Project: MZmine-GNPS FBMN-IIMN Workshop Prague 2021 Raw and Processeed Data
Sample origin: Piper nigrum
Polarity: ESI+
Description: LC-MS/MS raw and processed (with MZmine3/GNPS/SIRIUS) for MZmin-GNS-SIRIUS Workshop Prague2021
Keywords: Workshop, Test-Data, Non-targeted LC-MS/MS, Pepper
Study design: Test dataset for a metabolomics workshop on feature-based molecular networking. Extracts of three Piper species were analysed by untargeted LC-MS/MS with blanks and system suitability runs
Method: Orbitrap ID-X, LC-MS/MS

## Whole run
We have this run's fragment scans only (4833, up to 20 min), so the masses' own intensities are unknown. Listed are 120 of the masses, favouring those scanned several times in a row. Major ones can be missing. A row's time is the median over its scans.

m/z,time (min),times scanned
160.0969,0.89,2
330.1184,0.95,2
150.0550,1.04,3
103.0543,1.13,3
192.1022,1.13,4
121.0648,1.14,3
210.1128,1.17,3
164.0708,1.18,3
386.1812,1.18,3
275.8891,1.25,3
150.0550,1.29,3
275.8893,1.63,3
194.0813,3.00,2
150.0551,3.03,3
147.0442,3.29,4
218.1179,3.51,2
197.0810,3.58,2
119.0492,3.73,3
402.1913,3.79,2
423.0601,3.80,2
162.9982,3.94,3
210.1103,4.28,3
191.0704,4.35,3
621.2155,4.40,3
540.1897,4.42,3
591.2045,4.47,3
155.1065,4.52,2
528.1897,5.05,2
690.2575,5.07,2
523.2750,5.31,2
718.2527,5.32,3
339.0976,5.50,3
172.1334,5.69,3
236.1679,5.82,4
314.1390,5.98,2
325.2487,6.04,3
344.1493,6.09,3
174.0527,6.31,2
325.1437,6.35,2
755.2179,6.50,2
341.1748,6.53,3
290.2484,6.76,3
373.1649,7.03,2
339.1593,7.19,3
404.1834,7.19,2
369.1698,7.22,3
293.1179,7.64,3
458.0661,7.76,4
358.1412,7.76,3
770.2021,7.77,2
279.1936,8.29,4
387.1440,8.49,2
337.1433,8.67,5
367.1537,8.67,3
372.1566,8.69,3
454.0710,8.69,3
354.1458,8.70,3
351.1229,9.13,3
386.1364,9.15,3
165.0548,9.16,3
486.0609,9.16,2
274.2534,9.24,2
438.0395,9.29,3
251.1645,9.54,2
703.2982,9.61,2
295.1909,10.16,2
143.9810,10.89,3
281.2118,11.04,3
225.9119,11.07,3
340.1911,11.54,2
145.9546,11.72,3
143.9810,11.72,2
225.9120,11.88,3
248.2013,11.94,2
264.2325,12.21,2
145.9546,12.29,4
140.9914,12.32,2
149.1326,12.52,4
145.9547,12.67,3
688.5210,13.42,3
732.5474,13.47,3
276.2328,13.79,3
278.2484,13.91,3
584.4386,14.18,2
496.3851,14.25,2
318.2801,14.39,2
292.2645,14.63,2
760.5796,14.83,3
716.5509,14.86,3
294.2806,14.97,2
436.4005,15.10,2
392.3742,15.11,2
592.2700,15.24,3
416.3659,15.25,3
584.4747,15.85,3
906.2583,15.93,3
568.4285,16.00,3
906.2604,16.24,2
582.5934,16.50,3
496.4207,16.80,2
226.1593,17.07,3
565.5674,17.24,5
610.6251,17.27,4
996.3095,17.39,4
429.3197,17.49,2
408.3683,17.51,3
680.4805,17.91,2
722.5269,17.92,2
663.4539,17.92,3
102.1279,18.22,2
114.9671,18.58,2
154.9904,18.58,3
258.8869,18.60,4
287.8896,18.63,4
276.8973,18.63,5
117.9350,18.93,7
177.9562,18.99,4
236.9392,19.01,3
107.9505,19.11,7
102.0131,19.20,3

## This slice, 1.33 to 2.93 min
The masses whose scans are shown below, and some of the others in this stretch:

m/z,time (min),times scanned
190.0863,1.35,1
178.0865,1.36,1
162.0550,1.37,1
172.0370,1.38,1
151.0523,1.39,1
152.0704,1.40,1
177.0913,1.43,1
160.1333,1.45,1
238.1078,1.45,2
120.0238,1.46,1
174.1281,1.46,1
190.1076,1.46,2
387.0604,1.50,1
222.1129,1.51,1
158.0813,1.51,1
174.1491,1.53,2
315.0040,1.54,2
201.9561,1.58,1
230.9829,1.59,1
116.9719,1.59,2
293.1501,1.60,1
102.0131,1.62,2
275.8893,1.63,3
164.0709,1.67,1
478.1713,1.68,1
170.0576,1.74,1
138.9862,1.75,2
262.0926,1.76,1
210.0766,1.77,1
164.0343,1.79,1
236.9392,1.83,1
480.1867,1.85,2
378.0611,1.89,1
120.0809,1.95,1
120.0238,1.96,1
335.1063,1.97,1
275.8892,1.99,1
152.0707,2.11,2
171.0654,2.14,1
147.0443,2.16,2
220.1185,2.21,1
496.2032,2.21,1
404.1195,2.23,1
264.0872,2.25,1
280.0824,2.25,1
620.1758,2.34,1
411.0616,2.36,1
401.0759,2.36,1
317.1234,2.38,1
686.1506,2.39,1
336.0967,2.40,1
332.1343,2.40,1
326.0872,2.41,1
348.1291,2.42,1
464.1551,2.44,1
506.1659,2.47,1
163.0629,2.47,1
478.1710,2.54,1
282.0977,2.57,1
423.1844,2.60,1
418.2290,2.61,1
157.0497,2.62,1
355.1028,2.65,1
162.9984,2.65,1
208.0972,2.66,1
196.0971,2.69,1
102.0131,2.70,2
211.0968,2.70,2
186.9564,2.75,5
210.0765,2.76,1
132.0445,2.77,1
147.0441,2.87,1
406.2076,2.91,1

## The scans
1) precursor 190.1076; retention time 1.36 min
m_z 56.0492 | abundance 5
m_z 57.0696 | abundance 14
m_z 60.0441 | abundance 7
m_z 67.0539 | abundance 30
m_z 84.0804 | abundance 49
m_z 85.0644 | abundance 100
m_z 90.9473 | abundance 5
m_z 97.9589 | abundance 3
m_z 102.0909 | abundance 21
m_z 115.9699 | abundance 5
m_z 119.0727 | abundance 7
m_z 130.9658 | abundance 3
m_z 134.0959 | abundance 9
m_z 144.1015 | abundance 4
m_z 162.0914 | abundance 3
Ion formula C8H16NO4+; adduct and structure open. (p = 1.00).
Peak formulas, by exact mass: 102.0909: C5H12NO+ loss of C3H4O3; 85.0644: C5H9O+; 84.0804: C5H10N+; 67.0539: C5H7+; 60.0441: C2H6NO+; 57.0696: C4H9+; 56.0492: C3H6N+

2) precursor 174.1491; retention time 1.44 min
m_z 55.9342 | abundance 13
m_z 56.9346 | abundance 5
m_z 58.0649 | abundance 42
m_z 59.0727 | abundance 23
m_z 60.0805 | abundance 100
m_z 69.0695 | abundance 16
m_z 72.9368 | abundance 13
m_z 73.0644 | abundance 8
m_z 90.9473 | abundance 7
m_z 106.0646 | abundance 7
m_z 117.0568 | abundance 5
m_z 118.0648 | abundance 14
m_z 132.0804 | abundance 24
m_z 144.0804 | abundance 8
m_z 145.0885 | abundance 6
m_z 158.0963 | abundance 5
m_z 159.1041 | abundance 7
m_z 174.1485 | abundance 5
C9H20NO2+; most likely C9H19NO2 as [M+H]+. No structure assigned. (p = 0.77).
Peak formulas, by exact mass: 174.1485: C9H20NO2+ precursor; 73.0644: C4H9O+; 69.0695: C5H9+; 60.0805: C3H10N+; 58.0649: C3H8N+
Candidates for C9H19NO2 [M+H]+, with the chance of each: 0.10 [(1S)-1-carboxy-3-methylbutyl]-trimethylazanium, CC(C)CC(C(=O)[O-])[N+](C)(C)C; 0.90 other

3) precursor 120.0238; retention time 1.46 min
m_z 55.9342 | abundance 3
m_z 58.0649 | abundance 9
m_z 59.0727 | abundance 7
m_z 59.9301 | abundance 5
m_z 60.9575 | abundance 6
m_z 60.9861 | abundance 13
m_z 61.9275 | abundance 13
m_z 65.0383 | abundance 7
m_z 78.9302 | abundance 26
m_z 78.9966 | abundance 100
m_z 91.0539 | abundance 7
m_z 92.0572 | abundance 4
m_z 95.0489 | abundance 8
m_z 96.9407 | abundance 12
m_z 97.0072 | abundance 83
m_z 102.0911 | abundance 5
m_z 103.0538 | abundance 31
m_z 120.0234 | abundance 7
No annotation.

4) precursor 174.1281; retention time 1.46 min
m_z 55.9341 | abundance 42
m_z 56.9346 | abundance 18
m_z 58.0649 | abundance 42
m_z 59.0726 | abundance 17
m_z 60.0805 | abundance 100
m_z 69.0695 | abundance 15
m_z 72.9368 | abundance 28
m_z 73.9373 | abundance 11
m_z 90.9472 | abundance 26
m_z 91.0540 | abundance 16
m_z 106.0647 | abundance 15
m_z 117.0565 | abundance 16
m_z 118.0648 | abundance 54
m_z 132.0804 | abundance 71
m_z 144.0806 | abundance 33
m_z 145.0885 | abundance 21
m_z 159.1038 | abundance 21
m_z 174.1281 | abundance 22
C12H16N+; most likely C12H15N as [M+H]+. No structure assigned. (p = 0.76).
Peak formulas, by exact mass: 174.1281: C12H16N+ precursor; 159.1038: C11H13N+•; 145.0885: C10H11N+•; 144.0806: C10H10N+ loss of C2H6; 132.0804: C9H10N+ loss of C3H6; 118.0648: C8H8N+ loss of C4H8; 117.0565: C8H7N+•; 106.0647: C7H8N+ loss of C5H8; 91.0540: C7H7+ loss of C5H9N; 69.0695: C5H9+; 60.0805: C3H10N+; 58.0649: C3H8N+
Candidates for C12H15N [M+H]+, with the chance of each: 0.43 2,2,4-Trimethyl-1,2-dihydroquinoline, CC1=CC(C)(C)Nc2ccccc21; 0.06 2,2,3-trimethyl-1H-quinoline, CC1=Cc2ccccc2NC1(C)C; 0.51 other

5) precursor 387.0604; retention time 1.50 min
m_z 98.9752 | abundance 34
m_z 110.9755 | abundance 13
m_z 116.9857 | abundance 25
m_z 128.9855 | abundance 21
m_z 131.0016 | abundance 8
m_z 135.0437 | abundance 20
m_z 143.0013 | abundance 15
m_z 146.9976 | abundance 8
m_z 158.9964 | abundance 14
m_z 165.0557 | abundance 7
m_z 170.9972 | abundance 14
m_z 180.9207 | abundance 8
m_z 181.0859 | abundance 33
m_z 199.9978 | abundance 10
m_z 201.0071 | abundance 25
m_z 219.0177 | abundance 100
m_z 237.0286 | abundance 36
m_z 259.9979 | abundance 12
Probably not a sample metabolite as such: calcium adduct ion, CaC15H18NO7Na+. (p = 0.51)

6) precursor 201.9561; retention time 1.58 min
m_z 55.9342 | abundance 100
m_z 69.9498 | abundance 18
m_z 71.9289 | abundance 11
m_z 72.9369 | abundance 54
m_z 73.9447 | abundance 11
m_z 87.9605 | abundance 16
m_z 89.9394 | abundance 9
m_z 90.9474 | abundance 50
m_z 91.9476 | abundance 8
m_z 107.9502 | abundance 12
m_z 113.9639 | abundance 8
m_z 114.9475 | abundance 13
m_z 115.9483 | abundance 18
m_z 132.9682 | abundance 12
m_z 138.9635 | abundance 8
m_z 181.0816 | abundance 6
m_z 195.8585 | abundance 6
Reads as inorganic or metal-containing ion. (p = 0.80)

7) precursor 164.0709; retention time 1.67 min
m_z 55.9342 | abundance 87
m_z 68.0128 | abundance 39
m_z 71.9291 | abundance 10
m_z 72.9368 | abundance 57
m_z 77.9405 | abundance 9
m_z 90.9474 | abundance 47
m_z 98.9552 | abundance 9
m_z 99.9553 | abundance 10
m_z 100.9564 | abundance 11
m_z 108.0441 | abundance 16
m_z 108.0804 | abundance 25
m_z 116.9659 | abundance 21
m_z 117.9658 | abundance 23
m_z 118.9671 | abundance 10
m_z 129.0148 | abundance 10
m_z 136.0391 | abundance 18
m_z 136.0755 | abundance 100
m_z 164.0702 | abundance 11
Tentative composition C9H10NO2+. Another ion of the same compound would help confirm this. Some main peaks are unassigned, so the spectrum may be mixed.

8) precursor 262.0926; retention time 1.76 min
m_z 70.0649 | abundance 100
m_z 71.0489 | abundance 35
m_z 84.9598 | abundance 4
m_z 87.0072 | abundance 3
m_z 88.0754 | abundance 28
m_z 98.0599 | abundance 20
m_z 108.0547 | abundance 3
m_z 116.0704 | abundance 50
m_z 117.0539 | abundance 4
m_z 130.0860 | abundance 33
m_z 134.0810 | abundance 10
C10H16NO7+; most likely C10H15NO7 as [M+H]+. No structure assigned. (p = 0.98). Likely class: Carboxylic acids and derivatives.
Peak formulas, by exact mass: 134.0810: C5H12NO3+; 130.0860: C6H12NO2+; 116.0704: C5H10NO2+; 98.0599: C5H8NO+; 88.0754: C4H10NO+; 71.0489: C4H7O+; 70.0649: C4H8N+

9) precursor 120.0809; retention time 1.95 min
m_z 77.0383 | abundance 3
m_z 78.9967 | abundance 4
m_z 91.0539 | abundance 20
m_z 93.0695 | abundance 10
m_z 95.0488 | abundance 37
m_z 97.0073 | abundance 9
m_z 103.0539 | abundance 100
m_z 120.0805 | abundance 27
Ion formula C8H10N+; adduct and structure open. (p = 1.00).
Peak formulas, by exact mass: 120.0805: C8H10N+ precursor; 103.0539: C8H7+ loss of NH3; 93.0695: C7H9+ loss of HCN; 91.0539: C7H7+ loss of CH3N

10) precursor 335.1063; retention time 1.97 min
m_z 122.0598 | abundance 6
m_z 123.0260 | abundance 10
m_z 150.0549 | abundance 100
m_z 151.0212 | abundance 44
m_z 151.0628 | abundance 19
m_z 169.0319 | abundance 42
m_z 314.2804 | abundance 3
Tentative composition C16H19N2O4S+. (p = 0.79).
Peak formulas, by exact mass: 169.0319: C8H9O2S+; 151.0628: C8H9NO2+•; 151.0212: C8H7OS+; 150.0549: C8H8NO2+; 123.0260: C7H7S+; 122.0598: C7H8NO+

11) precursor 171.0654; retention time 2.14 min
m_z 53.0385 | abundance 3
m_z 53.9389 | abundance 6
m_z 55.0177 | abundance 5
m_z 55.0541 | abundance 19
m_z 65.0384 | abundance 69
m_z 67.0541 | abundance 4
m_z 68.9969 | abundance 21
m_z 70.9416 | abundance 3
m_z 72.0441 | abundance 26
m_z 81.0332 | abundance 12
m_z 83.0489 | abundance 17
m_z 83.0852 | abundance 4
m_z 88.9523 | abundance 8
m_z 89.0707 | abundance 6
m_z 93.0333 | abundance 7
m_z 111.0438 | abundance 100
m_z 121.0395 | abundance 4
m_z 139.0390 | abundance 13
C8H11O4+; most likely C8H10O4 as [M+H]+. No structure assigned. (p = 0.99).
Peak formulas, by exact mass: 139.0390: C7H7O3+ loss of CH4O; 111.0438: C6H7O2+ loss of C2H4O2; 93.0333: C6H5O+ loss of C2H6O3; 83.0489: C5H7O+ loss of C3H4O3; 81.0332: C5H5O+ loss of C3H6O3; 68.9969: C3HO2+; 65.0384: C5H5+; 55.0541: C4H7+; 55.0177: C3H3O+

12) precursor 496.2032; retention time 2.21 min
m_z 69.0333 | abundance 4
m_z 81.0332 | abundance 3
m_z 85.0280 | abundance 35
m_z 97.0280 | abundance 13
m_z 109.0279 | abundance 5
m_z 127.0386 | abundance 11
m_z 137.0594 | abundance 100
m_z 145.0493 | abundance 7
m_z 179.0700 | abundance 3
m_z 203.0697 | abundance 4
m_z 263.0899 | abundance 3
C20H34NO13+; most likely C20H30O13 as [M+NH4]+. No structure assigned. (p = 0.97). Likely class: Organooxygen compounds.
Peak formulas, by exact mass: 203.0697: C12H11O3+; 145.0493: C6H9O4+; 137.0594: C8H9O2+; 127.0386: C6H7O3+; 109.0279: C6H5O2+; 97.0280: C5H5O2+; 85.0280: C4H5O2+; 69.0333: C4H5O+

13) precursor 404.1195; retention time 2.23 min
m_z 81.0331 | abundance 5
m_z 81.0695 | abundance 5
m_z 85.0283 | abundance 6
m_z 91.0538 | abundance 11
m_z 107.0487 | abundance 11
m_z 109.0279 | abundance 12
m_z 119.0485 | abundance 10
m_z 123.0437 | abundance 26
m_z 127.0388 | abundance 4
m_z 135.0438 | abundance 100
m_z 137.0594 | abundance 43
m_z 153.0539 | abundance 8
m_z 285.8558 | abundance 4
Tentative formulas, best first: C16H22NO11+ 0.86. If right, neutral C16H18O11, [M+NH4]+. If C16H22NO11+: fragment formulas: 153.0539 C8H9O3+, 137.0594 C8H9O2+, 135.0438 C8H7O2+, 127.0388 C6H7O3+, 123.0437 C7H7O2+, 119.0485 C8H7O+, 109.0279 C6H5O2+, 107.0487 C7H7O+, 91.0538 C7H7+, 85.0283 C4H5O2+, 81.0695 C6H9+, 81.0331 C5H5O+.

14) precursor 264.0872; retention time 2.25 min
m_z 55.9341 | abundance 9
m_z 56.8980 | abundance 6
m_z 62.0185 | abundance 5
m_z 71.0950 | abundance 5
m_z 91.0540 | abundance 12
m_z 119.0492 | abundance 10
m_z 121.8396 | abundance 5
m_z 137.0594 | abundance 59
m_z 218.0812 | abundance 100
Ion formula C13H14NO5+; adduct and structure open. (p = 0.92).
Peak formulas, by exact mass: 218.0812: C12H12NO3+ loss of CH2O2; 137.0594: C8H9O2+; 119.0492: C8H7O+; 91.0540: C7H7+

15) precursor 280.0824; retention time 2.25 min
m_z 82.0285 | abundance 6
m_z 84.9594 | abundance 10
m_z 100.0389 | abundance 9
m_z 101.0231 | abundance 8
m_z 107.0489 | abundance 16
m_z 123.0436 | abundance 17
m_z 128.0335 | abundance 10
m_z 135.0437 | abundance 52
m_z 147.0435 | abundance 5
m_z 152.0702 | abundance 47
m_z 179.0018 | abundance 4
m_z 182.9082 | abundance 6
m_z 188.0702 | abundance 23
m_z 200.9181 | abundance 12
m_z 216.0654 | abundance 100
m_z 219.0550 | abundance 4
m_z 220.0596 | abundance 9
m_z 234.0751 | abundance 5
Ion formula C13H14NO6+; adduct and structure open. (p = 0.97).
Peak formulas, by exact mass: 234.0751: C12H12NO4+ loss of CH2O2; 220.0596: C11H10NO4+ loss of C2H4O2; 216.0654: C12H10NO3+ loss of CH2O2 + H2O; 188.0702: C11H10NO2+ loss of C2H4O4; 152.0702: C8H10NO2+; 147.0435: C9H7O2+; 135.0437: C8H7O2+; 128.0335: C5H6NO3+; 123.0436: C7H7O2+; 107.0489: C7H7O+; 101.0231: C4H5O3+; 100.0389: C4H6NO2+; 82.0285: C4H4NO+

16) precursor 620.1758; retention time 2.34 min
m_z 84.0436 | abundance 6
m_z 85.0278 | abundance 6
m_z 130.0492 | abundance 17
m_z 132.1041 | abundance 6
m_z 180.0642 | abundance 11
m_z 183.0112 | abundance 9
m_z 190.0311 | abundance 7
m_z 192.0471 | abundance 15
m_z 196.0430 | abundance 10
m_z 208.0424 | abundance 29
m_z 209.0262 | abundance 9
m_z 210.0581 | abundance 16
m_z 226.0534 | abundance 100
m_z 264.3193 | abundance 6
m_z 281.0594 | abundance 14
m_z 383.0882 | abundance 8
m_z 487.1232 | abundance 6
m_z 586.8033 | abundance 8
Small ions: 130.0492 C5H8NO3+, 85.0278 C4H5O2+, 84.0436 C4H6NO+.

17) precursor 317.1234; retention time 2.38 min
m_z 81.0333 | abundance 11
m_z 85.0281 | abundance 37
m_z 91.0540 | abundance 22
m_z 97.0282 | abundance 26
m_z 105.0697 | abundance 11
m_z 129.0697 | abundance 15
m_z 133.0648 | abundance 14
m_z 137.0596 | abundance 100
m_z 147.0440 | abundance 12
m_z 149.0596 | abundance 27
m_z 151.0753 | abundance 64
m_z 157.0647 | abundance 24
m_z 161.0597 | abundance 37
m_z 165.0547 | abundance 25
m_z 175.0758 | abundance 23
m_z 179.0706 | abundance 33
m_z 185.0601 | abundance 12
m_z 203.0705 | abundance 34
[M+H]+ of C14H20O8; a weak lead is Hydroxytyrosol 1-O-glucoside, OCC1OC(OCCc2ccc(O)c(O)c2)C(O)C(O)C1O or something close to it. (p = 0.56).
Peak formulas, by exact mass: 203.0705: C12H11O3+; 185.0601: C12H9O2+; 179.0706: C10H11O3+; 175.0758: C11H11O2+; 165.0547: C9H9O3+; 161.0597: C10H9O2+; 157.0647: C11H9O+; 151.0753: C9H11O2+; 149.0596: C9H9O2+; 147.0440: C9H7O2+; 137.0596: C8H9O2+; 133.0648: C9H9O+; 129.0697: C10H9+; 105.0697: C8H9+; 97.0282: C5H5O2+; 91.0540: C7H7+; 85.0281: C4H5O2+; 81.0333: C5H5O+
Candidates for C14H20O8 [M+H]+, with the chance of each: 0.11 Hydroxytyrosol 1-O-glucoside, OCC1OC(OCCc2ccc(O)c(O)c2)C(O)C(O)C1O; 0.89 other

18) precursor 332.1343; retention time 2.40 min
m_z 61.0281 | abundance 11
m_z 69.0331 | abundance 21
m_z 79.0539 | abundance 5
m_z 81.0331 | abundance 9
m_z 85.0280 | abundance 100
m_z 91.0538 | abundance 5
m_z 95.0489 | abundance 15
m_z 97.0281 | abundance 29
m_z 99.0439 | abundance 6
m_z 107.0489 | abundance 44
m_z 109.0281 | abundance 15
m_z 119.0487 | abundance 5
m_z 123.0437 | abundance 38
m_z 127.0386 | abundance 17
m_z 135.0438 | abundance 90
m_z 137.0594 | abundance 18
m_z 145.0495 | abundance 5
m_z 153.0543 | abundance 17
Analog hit: 3-[4-[(2S,3R,4S,5S,6R)-3,4,5-trihydroxy-6-(hydroxymethyl)oxan-2-yl]oxyphenyl]prop-2-enoic acid | O=C(O)C=Cc1ccc(OC2OC(CO)C(O)C(O)C2O)cc1 | [M+NH4]+ | delta -12.0000 | -C. (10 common, 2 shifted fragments) Formula C14H18O8, [M+NH4]+. The link is tentative.
Peak formulas, by exact mass: 135.0438: C8H7O2+; 127.0386: C6H7O3+; 123.0437: C7H7O2+; 119.0487: C8H7O+; 109.0281: C6H5O2+; 107.0489: C7H7O+; 97.0281: C5H5O2+; 95.0489: C6H7O+; 91.0538: C7H7+; 85.0280: C4H5O2+; 81.0331: C5H5O+; 79.0539: C6H7+; 69.0331: C4H5O+; 61.0281: C2H5O2+

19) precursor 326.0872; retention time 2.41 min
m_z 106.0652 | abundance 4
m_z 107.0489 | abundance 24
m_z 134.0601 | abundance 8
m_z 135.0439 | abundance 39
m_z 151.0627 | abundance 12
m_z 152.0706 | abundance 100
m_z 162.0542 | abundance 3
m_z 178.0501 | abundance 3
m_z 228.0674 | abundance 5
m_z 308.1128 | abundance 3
Tentative composition C14H16NO8+. (p = 0.79).
Peak formulas, by exact mass: 152.0706: C8H10NO2+; 151.0627: C8H9NO2+•; 135.0439: C8H7O2+; 134.0601: C8H8NO+; 107.0489: C7H7O+

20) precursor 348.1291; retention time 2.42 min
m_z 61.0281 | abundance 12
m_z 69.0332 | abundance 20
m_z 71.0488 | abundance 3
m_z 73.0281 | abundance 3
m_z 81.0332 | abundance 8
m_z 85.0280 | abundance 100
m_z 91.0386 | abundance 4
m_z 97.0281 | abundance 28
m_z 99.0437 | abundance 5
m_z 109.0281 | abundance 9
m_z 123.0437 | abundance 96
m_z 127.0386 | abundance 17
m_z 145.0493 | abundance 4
Ion formula C14H22NO9+; adduct and structure open. (p = 1.00). Likely class: Organooxygen compounds.
Peak formulas, by exact mass: 145.0493: C6H9O4+; 127.0386: C6H7O3+; 123.0437: C7H7O2+; 109.0281: C6H5O2+; 99.0437: C5H7O2+; 97.0281: C5H5O2+; 85.0280: C4H5O2+; 81.0332: C5H5O+; 69.0332: C4H5O+; 61.0281: C2H5O2+

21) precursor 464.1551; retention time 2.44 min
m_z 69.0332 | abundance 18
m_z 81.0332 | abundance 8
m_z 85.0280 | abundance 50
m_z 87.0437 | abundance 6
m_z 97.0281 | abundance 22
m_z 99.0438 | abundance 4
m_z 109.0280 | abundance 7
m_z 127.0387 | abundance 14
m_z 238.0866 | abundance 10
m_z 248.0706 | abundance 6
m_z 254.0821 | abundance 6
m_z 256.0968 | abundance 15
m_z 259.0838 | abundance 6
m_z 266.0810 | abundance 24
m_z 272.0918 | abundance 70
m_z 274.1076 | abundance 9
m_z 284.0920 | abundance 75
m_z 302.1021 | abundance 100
Ion formula C22H26NO10+; adduct and structure open. (p = 1.00).
Peak formulas, by exact mass: 302.1021: C16H16NO5+; 284.0920: C16H14NO4+; 274.1076: C15H16NO4+; 272.0918: C15H14NO4+; 266.0810: C16H12NO3+; 256.0968: C15H14NO3+; 248.0706: C16H10NO2+; 127.0387: C6H7O3+; 109.0280: C6H5O2+; 99.0438: C5H7O2+; 97.0281: C5H5O2+; 87.0437: C4H7O2+; 85.0280: C4H5O2+; 81.0332: C5H5O+; 69.0332: C4H5O+

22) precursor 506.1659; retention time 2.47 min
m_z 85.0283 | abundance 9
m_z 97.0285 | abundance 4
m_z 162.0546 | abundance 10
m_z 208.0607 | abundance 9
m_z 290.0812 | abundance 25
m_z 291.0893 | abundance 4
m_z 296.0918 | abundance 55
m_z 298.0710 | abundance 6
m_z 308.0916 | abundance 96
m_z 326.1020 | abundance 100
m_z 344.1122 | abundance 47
C24H28NO11+; most likely C24H27NO11 as [M+H]+. No structure assigned. (p = 0.92).
Peak formulas, by exact mass: 344.1122: C18H18NO6+; 326.1020: C18H16NO5+; 308.0916: C18H14NO4+; 298.0710: C16H12NO5+; 296.0918: C17H14NO4+; 208.0607: C10H10NO4+; 162.0546: C9H8NO2+; 85.0283: C4H5O2+

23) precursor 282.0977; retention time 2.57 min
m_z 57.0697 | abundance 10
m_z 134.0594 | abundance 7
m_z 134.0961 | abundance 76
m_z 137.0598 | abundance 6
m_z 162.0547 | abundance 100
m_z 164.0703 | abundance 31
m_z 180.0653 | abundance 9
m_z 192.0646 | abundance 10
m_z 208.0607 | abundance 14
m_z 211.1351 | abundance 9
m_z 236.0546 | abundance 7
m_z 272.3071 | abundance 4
C13H16NO6+; most likely C13H15NO6 as [M+H]+. No structure assigned. (p = 0.82).
Peak formulas, by exact mass: 236.0546: C11H10NO5+ loss of C2H6O; 208.0607: C10H10NO4+ loss of C3H6O2; 192.0646: C10H10NO3+ loss of C3H6O3; 180.0653: C9H10NO3+; 164.0703: C9H10NO2+; 162.0547: C9H8NO2+; 137.0598: C8H9O2+; 134.0961: C9H12N+; 134.0594: C8H8NO+; 57.0697: C4H9+
Candidates for C13H15NO6 [M+H]+, with the chance of each: 0.42 CCOC(=O)C1(O)C(O)=Nc2cc(OC)cc(OC)c21; 0.58 other

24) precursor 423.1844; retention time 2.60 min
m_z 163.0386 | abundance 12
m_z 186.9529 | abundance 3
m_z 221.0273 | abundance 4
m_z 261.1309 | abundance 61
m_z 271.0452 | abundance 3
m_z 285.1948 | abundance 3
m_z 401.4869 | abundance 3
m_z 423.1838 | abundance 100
C16H32NaO11+; most likely C16H32O11 as [M+Na]+. No structure assigned. (p = 0.92). Likely class: Organooxygen compounds. Another ion of the same compound would help confirm this.
Peak formulas, by exact mass: 423.1838: C16H32NaO11+ precursor; 261.1309: C10H22NaO6+; 163.0386: C9H7O3+

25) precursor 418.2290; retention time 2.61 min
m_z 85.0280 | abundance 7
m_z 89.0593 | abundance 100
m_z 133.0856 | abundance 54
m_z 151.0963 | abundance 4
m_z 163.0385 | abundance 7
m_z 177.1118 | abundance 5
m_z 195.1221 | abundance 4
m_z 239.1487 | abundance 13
Appears at about the same time as scan 24, and together they fit one molecule, C16H32O11, as [M+Na]+ there and [M+NH4]+ here. So this ion is probably C16H36NO11+.
Peak formulas, by exact mass: 239.1487: C10H23O6+; 177.1118: C8H17O4+; 163.0385: C9H7O3+; 151.0963: C6H15O4+; 133.0856: C6H13O3+; 89.0593: C4H9O2+; 85.0280: C4H5O2+
Candidates for C16H32O11 [M+NH4]+, with the chance of each: 0.20 OCCOCCOCCOCCOCCOC1OC(CO)C(O)C(O)C1O (in silico); 0.80 other

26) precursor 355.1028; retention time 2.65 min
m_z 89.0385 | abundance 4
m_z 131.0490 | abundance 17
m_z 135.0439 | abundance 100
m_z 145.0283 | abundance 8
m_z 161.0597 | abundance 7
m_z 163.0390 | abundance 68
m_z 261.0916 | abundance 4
Chlorogenic Acid, O=C(C=Cc1ccc(O)c(O)c1)OC1CC(O)(C(=O)O)CC(O)C1O or a close isomer (C16H18O9, [M+H]+). (p = 0.90).
Peak formulas, by exact mass: 163.0390: C9H7O3+; 161.0597: C10H9O2+; 145.0283: C9H5O2+; 135.0439: C8H7O2+; 131.0490: C9H7O+; 89.0385: C7H5+
Candidates for C16H18O9 [M+H]+, with the chance of each: 0.44 Chlorogenic Acid, O=C(C=Cc1ccc(O)c(O)c1)OC1CC(O)(C(=O)O)CC(O)C1O; 0.04 Cryptochlorogenic acid, O=C(C=Cc1ccc(O)c(O)c1)OC1C(O)CC(O)(C(=O)O)CC1O; 0.52 other

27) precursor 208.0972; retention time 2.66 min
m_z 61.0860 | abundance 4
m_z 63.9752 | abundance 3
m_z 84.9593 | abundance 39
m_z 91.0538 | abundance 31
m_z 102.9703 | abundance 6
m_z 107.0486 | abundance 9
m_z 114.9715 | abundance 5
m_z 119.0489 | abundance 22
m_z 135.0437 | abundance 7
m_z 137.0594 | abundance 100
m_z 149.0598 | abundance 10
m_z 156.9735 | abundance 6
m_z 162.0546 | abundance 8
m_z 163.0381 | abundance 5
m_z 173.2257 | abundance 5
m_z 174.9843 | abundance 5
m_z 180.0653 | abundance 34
Ion formula C11H14NO3+; adduct and structure open. (p = 1.00).
Peak formulas, by exact mass: 180.0653: C9H10NO3+ loss of C2H4; 163.0381: C9H7O3+ loss of C2H7N; 162.0546: C9H8NO2+ loss of C2H6O; 149.0598: C9H9O2+ loss of C2H5NO; 137.0594: C8H9O2+ loss of C3H5NO; 135.0437: C8H7O2+ loss of C3H7NO; 119.0489: C8H7O+ loss of C3H7NO2; 107.0486: C7H7O+; 91.0538: C7H7+

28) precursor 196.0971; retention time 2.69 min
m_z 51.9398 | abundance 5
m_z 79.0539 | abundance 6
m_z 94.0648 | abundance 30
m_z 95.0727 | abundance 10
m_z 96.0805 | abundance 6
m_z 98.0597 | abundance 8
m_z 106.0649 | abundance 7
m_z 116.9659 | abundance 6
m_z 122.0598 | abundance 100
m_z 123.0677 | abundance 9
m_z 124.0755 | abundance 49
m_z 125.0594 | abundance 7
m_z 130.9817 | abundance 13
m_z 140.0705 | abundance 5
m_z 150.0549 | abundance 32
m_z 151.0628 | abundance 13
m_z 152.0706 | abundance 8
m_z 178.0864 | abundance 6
Ion formula C10H14NO3+; adduct and structure open. (p = 0.99).
Peak formulas, by exact mass: 178.0864: C10H12NO2+ loss of H2O; 152.0706: C8H10NO2+ loss of C2H4O; 151.0628: C8H9NO2+•; 150.0549: C8H8NO2+ loss of C2H6O; 140.0705: C7H10NO2+ loss of C3H4O; 125.0594: C7H9O2+ loss of C3H5NO; 124.0755: C7H10NO+ loss of C3H4O2; 122.0598: C7H8NO+ loss of C3H6O2; 106.0649: C7H8N+ loss of C3H6O3; 98.0597: C5H8NO+ loss of C5H6O2; 96.0805: C6H10N+; 94.0648: C6H8N+; 79.0539: C6H7+
Candidates for C10H13NO3 [M+H]+, with the chance of each: 0.10 1-ethoxy-6-methyl-1,3-dihydrofuro[3,4-c]pyridin-7-ol, CCOC1OCc2cnc(C)c(O)c21; 0.90 other

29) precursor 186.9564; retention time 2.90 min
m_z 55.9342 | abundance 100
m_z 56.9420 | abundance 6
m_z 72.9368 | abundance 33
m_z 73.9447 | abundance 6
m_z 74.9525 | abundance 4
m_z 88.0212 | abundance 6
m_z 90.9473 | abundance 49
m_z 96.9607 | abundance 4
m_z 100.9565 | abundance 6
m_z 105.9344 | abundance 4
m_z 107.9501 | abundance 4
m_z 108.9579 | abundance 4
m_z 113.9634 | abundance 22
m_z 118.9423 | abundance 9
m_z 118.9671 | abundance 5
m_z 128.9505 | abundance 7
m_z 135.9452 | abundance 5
Reads as inorganic or metal-containing ion. (p = 0.80)

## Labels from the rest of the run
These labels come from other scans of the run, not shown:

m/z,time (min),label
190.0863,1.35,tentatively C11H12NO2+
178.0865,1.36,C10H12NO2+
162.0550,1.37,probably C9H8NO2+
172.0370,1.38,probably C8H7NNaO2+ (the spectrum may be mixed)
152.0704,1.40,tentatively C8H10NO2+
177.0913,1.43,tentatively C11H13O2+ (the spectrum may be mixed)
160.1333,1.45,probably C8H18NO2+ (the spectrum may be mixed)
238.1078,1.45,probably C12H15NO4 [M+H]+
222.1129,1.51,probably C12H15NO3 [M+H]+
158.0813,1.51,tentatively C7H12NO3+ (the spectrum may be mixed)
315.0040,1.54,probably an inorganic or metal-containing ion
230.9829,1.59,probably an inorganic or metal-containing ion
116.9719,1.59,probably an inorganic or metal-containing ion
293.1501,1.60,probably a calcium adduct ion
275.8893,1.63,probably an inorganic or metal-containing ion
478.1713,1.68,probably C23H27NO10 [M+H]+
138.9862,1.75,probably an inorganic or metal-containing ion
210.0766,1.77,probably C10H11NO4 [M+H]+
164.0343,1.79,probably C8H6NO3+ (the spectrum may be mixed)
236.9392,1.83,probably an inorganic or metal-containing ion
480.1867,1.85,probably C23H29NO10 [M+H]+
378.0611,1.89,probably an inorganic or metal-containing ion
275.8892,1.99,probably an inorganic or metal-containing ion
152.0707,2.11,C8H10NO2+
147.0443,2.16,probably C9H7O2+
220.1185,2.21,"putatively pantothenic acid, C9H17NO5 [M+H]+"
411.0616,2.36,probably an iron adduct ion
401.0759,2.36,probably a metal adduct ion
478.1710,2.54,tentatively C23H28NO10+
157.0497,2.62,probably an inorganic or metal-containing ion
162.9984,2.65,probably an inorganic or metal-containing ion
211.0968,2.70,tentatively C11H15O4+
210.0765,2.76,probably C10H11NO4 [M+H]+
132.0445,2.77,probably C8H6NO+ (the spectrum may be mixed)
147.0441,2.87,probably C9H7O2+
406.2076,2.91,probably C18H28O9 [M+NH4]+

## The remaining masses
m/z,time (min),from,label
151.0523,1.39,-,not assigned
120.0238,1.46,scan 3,not assigned
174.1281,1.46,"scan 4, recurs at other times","probably C12H15N [M+H]+ (perhaps background, or a peak's tail)"
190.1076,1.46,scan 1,C8H16NO4+
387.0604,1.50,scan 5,probably a calcium adduct ion
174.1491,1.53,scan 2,probably C9H19NO2 [M+H]+
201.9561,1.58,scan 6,probably an inorganic or metal-containing ion
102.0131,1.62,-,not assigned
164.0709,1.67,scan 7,tentatively C9H10NO2+ (the spectrum may be mixed)
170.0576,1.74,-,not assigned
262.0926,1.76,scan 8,probably C10H15NO7 [M+H]+
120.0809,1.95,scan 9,C8H10N+
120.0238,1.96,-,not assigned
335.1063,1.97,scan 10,tentatively C16H19N2O4S+
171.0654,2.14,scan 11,probably C8H10O4 [M+H]+
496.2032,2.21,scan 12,probably C20H30O13 [M+NH4]+
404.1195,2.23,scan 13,not assigned
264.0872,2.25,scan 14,C13H14NO5+
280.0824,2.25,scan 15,C13H14NO6+
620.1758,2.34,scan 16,not assigned
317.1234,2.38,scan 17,"tentatively Hydroxytyrosol 1-O-glucoside or an isomer, C14H20O8 [M+H]+"
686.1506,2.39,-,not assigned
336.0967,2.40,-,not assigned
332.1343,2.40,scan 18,probably C14H18O8 [M+NH4]+
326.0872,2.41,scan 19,tentatively C14H16NO8+
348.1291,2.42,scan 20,C14H22NO9+
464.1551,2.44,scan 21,C22H26NO10+
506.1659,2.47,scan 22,probably C24H27NO11 [M+H]+
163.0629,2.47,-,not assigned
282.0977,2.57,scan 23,probably C13H15NO6 [M+H]+
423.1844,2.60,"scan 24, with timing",probably [M+Na]+ of the molecule that gives 418.2290 (C16H32O11)
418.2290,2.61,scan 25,probably C16H32O11 [M+NH4]+
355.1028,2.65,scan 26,"Chlorogenic Acid or an isomer, C16H18O9 [M+H]+"
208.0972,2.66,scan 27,C11H14NO3+
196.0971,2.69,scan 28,C10H14NO3+
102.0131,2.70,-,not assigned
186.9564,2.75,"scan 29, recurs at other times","probably an inorganic or metal-containing ion (perhaps background, or a peak's tail)"

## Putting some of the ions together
- At 2.61 min, 2 masses probably come from one molecule, C16H32O11: 418.2290 [M+NH4]+ and 423.1844 [M+Na]+.